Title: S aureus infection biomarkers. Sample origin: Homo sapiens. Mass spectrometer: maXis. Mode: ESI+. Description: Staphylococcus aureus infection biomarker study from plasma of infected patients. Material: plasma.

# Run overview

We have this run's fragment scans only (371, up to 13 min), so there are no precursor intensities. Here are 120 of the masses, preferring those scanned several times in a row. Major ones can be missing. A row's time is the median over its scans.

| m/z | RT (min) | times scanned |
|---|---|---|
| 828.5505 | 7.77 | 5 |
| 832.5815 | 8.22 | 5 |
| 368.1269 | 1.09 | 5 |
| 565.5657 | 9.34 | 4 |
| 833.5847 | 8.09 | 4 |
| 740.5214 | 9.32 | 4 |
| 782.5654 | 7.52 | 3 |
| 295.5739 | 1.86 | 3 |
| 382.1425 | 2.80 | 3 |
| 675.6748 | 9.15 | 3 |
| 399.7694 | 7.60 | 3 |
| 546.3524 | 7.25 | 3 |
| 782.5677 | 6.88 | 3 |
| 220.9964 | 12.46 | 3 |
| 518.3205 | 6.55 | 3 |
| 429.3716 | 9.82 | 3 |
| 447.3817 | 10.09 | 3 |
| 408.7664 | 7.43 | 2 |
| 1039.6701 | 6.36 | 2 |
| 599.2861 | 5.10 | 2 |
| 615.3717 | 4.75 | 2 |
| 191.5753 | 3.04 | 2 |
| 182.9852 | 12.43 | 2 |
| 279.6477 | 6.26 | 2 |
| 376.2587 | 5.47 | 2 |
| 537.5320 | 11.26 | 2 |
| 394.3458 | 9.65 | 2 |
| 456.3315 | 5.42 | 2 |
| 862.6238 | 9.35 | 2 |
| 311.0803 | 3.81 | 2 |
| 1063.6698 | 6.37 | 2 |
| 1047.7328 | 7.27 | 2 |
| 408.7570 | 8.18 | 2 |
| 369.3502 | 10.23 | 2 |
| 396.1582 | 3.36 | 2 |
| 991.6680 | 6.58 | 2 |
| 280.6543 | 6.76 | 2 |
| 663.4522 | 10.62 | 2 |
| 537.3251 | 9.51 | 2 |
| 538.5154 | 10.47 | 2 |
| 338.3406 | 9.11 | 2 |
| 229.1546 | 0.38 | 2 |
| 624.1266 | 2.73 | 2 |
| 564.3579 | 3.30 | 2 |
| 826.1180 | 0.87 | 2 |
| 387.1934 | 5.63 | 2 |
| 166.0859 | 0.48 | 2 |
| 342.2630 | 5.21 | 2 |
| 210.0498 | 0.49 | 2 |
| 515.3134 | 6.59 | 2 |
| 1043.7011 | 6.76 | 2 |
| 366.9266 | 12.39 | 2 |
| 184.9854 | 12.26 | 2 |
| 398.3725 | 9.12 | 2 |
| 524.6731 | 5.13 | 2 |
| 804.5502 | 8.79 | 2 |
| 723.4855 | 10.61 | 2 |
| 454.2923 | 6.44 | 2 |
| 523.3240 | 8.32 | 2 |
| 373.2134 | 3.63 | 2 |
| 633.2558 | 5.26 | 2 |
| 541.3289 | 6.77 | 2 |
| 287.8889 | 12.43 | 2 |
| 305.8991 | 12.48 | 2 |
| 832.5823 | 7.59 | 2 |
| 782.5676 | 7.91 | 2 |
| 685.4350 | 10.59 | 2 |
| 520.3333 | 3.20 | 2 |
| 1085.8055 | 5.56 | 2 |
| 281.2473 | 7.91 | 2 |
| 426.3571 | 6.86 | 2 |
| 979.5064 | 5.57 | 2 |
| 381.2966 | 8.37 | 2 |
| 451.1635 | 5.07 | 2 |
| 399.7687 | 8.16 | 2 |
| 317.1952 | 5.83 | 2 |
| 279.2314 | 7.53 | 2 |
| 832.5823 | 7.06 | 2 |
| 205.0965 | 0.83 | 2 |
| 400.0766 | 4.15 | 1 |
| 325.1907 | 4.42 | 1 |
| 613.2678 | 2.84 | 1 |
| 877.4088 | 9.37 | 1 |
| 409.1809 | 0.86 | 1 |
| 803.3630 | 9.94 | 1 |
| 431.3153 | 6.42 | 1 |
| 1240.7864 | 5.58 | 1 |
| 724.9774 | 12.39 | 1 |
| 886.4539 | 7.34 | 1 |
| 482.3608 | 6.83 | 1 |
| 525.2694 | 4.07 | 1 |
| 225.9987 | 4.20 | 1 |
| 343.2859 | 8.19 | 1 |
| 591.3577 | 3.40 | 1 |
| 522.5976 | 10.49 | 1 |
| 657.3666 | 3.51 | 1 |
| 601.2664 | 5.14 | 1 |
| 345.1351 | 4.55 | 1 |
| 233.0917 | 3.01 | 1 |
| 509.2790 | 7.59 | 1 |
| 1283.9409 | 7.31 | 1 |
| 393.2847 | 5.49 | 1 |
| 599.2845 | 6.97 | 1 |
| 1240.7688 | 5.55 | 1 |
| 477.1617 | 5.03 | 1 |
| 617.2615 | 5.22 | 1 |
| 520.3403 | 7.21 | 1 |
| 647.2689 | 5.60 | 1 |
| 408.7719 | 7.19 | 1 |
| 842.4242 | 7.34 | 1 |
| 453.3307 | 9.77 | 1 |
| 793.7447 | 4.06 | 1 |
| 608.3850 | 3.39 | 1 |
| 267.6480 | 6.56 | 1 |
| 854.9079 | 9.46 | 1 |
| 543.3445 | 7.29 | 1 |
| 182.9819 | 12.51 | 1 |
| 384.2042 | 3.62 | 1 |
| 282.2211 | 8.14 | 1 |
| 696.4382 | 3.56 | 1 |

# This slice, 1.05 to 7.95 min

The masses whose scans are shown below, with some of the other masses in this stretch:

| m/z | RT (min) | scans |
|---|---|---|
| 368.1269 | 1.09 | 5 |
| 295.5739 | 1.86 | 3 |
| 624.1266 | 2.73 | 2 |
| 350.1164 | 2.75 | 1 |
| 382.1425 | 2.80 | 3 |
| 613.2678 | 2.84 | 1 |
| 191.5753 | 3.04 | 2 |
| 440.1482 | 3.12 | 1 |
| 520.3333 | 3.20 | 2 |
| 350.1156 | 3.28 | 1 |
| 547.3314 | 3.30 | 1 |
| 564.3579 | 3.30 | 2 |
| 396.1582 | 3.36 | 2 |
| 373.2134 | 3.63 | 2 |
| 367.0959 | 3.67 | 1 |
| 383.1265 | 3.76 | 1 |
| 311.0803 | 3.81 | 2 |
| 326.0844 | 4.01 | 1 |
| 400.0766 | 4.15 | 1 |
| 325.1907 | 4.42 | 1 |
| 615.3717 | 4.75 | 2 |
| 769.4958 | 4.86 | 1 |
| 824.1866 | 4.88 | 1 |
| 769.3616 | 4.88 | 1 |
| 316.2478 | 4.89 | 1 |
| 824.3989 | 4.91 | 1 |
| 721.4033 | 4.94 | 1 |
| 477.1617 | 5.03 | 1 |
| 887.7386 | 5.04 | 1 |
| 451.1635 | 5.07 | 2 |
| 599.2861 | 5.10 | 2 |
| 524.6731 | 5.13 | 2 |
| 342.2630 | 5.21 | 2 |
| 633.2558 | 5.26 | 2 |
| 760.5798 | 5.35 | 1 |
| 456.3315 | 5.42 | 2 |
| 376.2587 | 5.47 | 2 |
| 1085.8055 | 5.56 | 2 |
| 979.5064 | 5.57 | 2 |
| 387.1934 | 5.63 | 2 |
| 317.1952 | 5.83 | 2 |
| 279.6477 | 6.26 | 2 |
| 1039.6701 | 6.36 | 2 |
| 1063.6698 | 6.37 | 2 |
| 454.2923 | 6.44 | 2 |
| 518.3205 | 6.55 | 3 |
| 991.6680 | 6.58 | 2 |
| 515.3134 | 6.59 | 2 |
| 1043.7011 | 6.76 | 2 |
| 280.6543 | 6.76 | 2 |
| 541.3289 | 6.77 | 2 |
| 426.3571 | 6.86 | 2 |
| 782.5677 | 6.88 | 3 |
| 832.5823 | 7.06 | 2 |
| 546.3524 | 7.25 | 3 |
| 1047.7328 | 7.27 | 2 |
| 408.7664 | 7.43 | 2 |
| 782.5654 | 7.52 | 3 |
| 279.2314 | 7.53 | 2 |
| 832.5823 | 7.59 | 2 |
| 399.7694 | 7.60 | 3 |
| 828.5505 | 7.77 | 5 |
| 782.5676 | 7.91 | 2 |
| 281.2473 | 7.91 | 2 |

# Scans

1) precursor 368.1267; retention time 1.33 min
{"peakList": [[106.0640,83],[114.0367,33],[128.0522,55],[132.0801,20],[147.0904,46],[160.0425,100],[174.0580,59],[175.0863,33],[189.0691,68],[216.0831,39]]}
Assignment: Likely formula C16H21N3O5S ([M+H]+, ion C16H22N3O5S+). Class: Carboxylic acids and derivatives.
Possible structures for C16H21N3O5S [M+H]+ (probability): 0.48 CC1(C)SC(C(NC(=O)C(N)c2ccccc2)C(=O)O)NC1C(=O)O; 0.52 none of these
Peak assignments: 106.0640 C7H8N+; 114.0367 C5H8NS+; 128.0522 C6H10NS+; 132.0801 C9H10N+; 147.0904 C9H11N2+; 160.0425 C6H10NO2S+; 174.0580 C7H12NO2S+; 175.0863 C10H11N2O+; 216.0831 C13H14NS+

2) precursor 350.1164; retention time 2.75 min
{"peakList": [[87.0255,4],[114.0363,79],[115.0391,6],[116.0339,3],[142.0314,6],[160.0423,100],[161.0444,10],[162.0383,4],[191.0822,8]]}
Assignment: Likely formula C16H19N3O4S ([M+H]+, ion C16H20N3O4S+).
Peak assignments: 114.0363 C5H8NS+; 142.0314 C6H8NOS+; 160.0423 C6H10NO2S+

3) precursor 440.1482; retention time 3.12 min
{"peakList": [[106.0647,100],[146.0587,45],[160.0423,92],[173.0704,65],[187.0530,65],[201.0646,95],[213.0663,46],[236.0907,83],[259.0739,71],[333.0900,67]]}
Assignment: Likely formula C19H25N3O7S ([M+H]+, ion C19H26N3O7S+).
Peak assignments: 106.0647 C7H8N+; 146.0587 C9H8NO+; 160.0423 C6H10NO2S+; 173.0704 C10H9N2O+; 201.0646 C11H9N2O2+; 236.0907 C12H14NO4+; 333.0900 C16H17N2O4S+

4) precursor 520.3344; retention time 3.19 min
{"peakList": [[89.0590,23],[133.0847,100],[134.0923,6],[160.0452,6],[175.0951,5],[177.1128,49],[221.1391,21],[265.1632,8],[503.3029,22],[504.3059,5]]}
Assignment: The ion is C22H50NO12+.
Peak assignments: 89.0590 C4H9O2+; 133.0847 C6H13O3+; 175.0951 C8H15O4+; 221.1391 C13H19NO2+•; 265.1632 C12H25O6+; 503.3029 C22H47O12+ loss of NH3

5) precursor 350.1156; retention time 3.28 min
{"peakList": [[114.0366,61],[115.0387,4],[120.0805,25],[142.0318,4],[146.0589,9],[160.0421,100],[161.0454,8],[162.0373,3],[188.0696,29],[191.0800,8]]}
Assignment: Likely formula C16H19N3O4S ([M+H]+, ion C16H20N3O4S+).
Peak assignments: 114.0366 C5H8NS+; 120.0805 C8H10N+; 146.0589 C9H8NO+; 160.0421 C6H10NO2S+; 188.0696 C11H10NO2+; 191.0800 C10H11N2O2+

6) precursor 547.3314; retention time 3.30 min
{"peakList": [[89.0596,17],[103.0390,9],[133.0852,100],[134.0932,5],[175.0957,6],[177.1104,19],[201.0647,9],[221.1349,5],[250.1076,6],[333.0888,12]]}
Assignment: Likely dodecaethylene glycol, OCCOCCOCCOCCOCCOCCOCCOCCOCCOCCOCCOCCO (C24H50O13, [M+H]+).
Possible structures for C24H50O13 [M+H]+ (probability): 0.81 dodecaethylene glycol, OCCOCCOCCOCCOCCOCCOCCOCCOCCOCCOCCOCCO; 0.03 OCCOCCOCCOCCOCCOCCCCOCCOCCOCCOCCOCCOO; 0.16 none of these
Peak assignments: 89.0596 C4H9O2+ (piece *CCOCCO); 103.0390 C4H7O3+; 133.0852 C6H13O3+ (piece *CCOCCOCCO); 175.0957 C8H15O4+; 177.1104 C8H17O4+ (piece *CCOCCOCCOCCO)

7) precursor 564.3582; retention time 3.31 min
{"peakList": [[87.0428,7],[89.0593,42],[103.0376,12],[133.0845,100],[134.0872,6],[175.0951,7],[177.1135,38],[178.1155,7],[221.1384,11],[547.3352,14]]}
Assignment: Comes out with scan 6, and the two masses fit one molecule, C24H50O13, as [M+H]+ there and [M+NH4]+ here. That would make the ion C24H54NO13+.
Peak assignments: 87.0428 C4H7O2+; 89.0593 C4H9O2+; 103.0376 C4H7O3+; 133.0845 C6H13O3+; 175.0951 C8H15O4+; 177.1135 C11H15NO+•; 221.1384 C10H21O5+

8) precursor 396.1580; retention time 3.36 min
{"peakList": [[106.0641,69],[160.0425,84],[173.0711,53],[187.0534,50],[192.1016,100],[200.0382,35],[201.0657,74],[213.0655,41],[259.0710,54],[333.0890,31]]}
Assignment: Likely formula C18H25N3O5S ([M+H]+, ion C18H26N3O5S+).
Possible structures for C18H25N3O5S [M+H]+ (probability): 0.21 CCOC(=O)C(NC(=O)C(N)c1ccccc1)C1NC(C(=O)O)C(C)(C)S1 (in silico); 0.79 none of these
Peak assignments: 106.0641 C7H8N+; 160.0425 C6H10NO2S+; 173.0711 C10H9N2O+; 192.1016 C11H14NO2+; 201.0657 C11H9N2O2+; 213.0655 C12H9N2O2+; 259.0710 C13H11N2O4+; 333.0890 C16H17N2O4S+

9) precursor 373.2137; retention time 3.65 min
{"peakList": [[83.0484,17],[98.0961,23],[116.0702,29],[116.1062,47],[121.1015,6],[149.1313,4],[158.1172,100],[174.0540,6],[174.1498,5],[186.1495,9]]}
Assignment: Small ions: 158.1172 C8H16NO2+, 121.1015 C9H13+, 116.0702 C5H10NO2+, 98.0961 C6H12N+. Tentative formulas, best first: C18H33N2O4S+, score 0.14.

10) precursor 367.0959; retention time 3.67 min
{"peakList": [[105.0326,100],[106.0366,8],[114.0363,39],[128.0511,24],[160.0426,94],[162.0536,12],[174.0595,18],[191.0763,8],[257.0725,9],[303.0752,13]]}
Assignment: Likely formula C16H18N2O6S ([M+H]+, ion C16H19N2O6S+).
Possible structures for C16H18N2O6S [M+H]+ (probability): 0.15 CC1(C)SC(C(NC(=O)C(=O)c2ccccc2)C(=O)O)NC1C(=O)O (in silico); 0.05 CC1(C)SC(C(=O)C(NC(=O)c2ccccc2)C(=O)O)NC1C(=O)O (in silico); 0.80 none of these
Peak assignments: 105.0326 C7H5O+; 114.0363 C5H8NS+; 160.0426 C6H10NO2S+; 162.0536 C9H8NO2+; 257.0725 C14H13N2OS+; 303.0752 C12H17NO6S+•

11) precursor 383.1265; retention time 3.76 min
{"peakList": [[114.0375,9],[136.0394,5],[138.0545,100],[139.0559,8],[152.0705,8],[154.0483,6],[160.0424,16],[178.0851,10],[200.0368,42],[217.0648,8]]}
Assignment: Small ions: 152.0705 C8H10NO2+, 138.0545 C7H8NO2+. Tentative formulas, best first: C17H23N2O6S+, score 0.42.

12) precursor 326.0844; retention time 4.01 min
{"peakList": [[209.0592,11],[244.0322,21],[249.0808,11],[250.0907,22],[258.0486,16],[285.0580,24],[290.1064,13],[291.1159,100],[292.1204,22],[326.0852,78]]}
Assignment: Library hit: Midazolam; C18H13ClFN3; [M+H]+; Cc1ncc2n1-c1ccc(Cl)cc1C(c1ccccc1F)=NC2.
Peak assignments: 244.0322 C14H8ClFN+ loss of C4H6N2; 249.0808 C16H10FN2+ loss of C2H4ClN; 285.0580 C16H11ClFN2+ loss of C2H3N; 290.1064 C18H13FN3+ loss of HCl; 291.1159 C18H14FN3+•; 326.0852 precursor

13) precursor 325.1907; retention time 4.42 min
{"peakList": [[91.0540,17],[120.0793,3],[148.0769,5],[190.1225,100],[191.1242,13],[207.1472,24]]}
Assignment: The ion is C20H25N2O2+.
Peak assignments: 91.0540 C7H7+; 190.1225 C12H16NO+; 207.1472 C12H19N2O+

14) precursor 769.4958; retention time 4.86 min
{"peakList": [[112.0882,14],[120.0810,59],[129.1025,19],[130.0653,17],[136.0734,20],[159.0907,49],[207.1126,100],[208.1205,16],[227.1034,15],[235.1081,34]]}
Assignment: Small ions: 159.0907 C10H11N2+, 130.0653 C9H8N+, 129.1025 C6H13N2O+, 120.0810 C8H10N+.

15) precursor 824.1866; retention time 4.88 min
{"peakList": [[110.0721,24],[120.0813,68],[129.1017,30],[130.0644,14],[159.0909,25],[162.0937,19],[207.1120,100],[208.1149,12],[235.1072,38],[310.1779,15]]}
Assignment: Small ions: 159.0909 C10H11N2+, 130.0644 C9H8N+.

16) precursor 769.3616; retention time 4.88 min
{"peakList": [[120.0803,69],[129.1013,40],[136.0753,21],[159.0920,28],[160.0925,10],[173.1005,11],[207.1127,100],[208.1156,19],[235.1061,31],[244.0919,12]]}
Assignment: Small ions: 136.0753 C8H10NO+, 120.0803 C8H10N+.

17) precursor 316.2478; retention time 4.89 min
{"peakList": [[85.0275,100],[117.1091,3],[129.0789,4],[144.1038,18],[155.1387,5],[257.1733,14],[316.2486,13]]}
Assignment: The ion is C17H34NO4+. Class: Fatty Acyls.
Peak assignments: 85.0275 C4H5O2+; 257.1733 C14H25O4+ loss of C3H9N; 316.2486 precursor

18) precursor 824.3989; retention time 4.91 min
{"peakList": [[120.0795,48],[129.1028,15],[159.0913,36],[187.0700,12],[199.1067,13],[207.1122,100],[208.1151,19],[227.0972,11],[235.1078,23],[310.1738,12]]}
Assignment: Small ions: 159.0913 C10H11N2+, 120.0795 C8H10N+.

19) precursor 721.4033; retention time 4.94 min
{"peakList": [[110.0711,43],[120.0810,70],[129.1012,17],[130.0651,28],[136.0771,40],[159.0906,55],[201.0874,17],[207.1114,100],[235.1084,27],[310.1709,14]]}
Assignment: Small ions: 159.0906 C10H11N2+, 130.0651 C9H8N+, 120.0810 C8H10N+.

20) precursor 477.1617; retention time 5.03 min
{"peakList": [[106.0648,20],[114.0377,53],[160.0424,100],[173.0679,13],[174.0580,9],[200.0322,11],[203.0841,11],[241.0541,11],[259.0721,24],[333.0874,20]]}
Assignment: Small ions: 106.0648 C7H8N+.

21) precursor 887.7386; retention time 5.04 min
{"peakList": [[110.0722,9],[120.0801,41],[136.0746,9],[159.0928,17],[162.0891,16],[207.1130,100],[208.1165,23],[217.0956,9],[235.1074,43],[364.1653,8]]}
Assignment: Small ions: 120.0801 C8H10N+.

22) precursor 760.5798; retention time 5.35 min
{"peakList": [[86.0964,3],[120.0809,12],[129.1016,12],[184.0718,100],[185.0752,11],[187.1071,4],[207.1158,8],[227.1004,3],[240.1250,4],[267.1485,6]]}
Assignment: phosphatidylcholine; PC 34:1; C42H82NO8P; [M+H]+.
Peak assignments: 120.0809 C8H10N+; 184.0718 C5H15NO4P+; 207.1158 C16H15+

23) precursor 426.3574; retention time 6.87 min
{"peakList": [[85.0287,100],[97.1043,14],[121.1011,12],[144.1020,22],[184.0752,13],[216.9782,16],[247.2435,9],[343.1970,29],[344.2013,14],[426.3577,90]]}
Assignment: The ion is C25H48NO4+. Class: Fatty Acyls.
Peak assignments: 85.0287 C4H5O2+; 121.1011 C9H13+; 144.1020 C7H14NO2+; 426.3577 precursor

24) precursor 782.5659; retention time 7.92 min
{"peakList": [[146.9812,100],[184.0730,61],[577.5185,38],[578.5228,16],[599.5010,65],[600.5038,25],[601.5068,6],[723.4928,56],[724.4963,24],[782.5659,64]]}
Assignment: Lipid PC 34:1 (C42H82NO8P, [M+Na]+); chains and positions are not fixed.
Peak assignments: 146.9812 C2H5NaO4P+; 577.5185 C37H69O4+; 723.4928 C39H73NaO8P+ loss of C3H9N; 782.5659 precursor

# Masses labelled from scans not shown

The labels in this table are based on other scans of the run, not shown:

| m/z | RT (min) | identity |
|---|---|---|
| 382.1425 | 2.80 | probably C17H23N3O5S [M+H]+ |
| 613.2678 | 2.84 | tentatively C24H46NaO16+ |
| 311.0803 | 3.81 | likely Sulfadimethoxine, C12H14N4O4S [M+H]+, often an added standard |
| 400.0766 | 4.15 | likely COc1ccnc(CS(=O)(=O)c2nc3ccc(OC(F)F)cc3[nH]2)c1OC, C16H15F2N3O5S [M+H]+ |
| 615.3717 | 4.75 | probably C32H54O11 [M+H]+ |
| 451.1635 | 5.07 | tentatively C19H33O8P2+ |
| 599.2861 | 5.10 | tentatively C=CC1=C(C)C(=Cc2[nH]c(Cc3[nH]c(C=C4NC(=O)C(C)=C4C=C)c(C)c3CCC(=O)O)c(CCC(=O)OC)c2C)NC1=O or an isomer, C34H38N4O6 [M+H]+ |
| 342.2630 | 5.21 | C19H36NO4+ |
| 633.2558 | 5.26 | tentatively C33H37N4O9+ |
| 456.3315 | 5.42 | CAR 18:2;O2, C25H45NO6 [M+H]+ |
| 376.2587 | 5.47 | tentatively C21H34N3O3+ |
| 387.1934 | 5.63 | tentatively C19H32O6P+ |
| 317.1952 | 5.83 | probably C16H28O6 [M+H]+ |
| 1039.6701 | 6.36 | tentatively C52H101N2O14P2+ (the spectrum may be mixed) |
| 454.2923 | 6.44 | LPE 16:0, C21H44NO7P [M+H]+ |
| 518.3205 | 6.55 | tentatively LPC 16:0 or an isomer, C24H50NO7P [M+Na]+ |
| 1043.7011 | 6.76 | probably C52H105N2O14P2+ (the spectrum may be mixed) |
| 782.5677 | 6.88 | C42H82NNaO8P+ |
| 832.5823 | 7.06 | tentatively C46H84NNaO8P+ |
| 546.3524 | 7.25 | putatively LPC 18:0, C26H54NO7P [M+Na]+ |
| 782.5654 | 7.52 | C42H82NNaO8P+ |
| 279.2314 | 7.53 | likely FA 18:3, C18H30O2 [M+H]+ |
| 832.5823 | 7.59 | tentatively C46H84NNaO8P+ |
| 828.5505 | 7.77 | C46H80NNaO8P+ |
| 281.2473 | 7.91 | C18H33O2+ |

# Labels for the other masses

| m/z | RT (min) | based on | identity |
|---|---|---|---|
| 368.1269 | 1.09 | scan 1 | probably C16H21N3O5S [M+H]+ |
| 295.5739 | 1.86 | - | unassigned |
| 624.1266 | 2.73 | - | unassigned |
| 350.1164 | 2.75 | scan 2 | probably C16H19N3O4S [M+H]+ |
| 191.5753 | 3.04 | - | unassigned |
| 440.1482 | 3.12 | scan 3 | probably C19H25N3O7S [M+H]+ |
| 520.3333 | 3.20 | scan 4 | C22H50NO12+, in a PEG-type series, so probably a contaminant |
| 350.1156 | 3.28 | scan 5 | probably C16H19N3O4S [M+H]+ |
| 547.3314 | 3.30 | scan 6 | likely dodecaethylene glycol, C24H50O13 [M+H]+, usually a lab contaminant |
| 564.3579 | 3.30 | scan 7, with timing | probably [M+NH4]+ of the molecule that gives 547.3314 (likely dodecaethylene glycol), usually a lab contaminant |
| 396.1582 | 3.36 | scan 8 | probably C18H25N3O5S [M+H]+ |
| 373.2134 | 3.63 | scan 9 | unassigned |
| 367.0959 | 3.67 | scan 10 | probably C16H18N2O6S [M+H]+ |
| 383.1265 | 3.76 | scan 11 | unassigned |
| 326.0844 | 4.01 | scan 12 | putatively Midazolam, C18H13ClFN3 [M+H]+ |
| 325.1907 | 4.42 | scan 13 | C20H25N2O2+ |
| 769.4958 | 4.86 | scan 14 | unassigned |
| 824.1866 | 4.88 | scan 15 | unassigned |
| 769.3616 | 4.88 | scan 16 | unassigned |
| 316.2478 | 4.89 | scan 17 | C17H34NO4+ |
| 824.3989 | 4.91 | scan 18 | unassigned |
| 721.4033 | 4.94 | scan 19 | unassigned |
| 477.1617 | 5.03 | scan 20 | unassigned |
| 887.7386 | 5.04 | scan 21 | unassigned |
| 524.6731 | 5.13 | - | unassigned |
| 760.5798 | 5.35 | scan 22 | PC 34:1, C42H82NO8P [M+H]+ |
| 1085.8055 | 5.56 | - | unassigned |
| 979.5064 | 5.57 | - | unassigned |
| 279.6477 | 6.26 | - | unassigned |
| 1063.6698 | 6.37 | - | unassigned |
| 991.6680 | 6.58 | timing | probably [2M+H]+ of the molecule that gives 518.3205 (tentatively LPC 16:0 or an isomer) |
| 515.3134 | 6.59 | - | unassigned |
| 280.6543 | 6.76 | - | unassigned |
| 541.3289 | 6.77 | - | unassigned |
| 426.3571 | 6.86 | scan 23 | C25H48NO4+ |
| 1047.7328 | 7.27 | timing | probably [2M+H]+ of the molecule that gives 546.3524 (putatively LPC 18:0) |
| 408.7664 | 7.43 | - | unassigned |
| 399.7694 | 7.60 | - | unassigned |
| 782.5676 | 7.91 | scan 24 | PC 34:1, C42H82NO8P [M+Na]+ |

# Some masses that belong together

- At 3.30 min, 2 masses probably come from one molecule, likely dodecaethylene glycol (C24H50O13), usually a lab contaminant: 547.3314 [M+H]+ and 564.3579 [M+NH4]+.
- At 6.55 min, 2 masses probably come from one molecule, tentatively LPC 16:0 or an isomer (C24H50NO7P): 518.3205 [M+Na]+ and 991.6680 [2M+H]+.
- At 7.25 min, 2 masses probably come from one molecule, putatively LPC 18:0 (C26H54NO7P): 546.3524 [M+Na]+ and 1047.7328 [2M+H]+.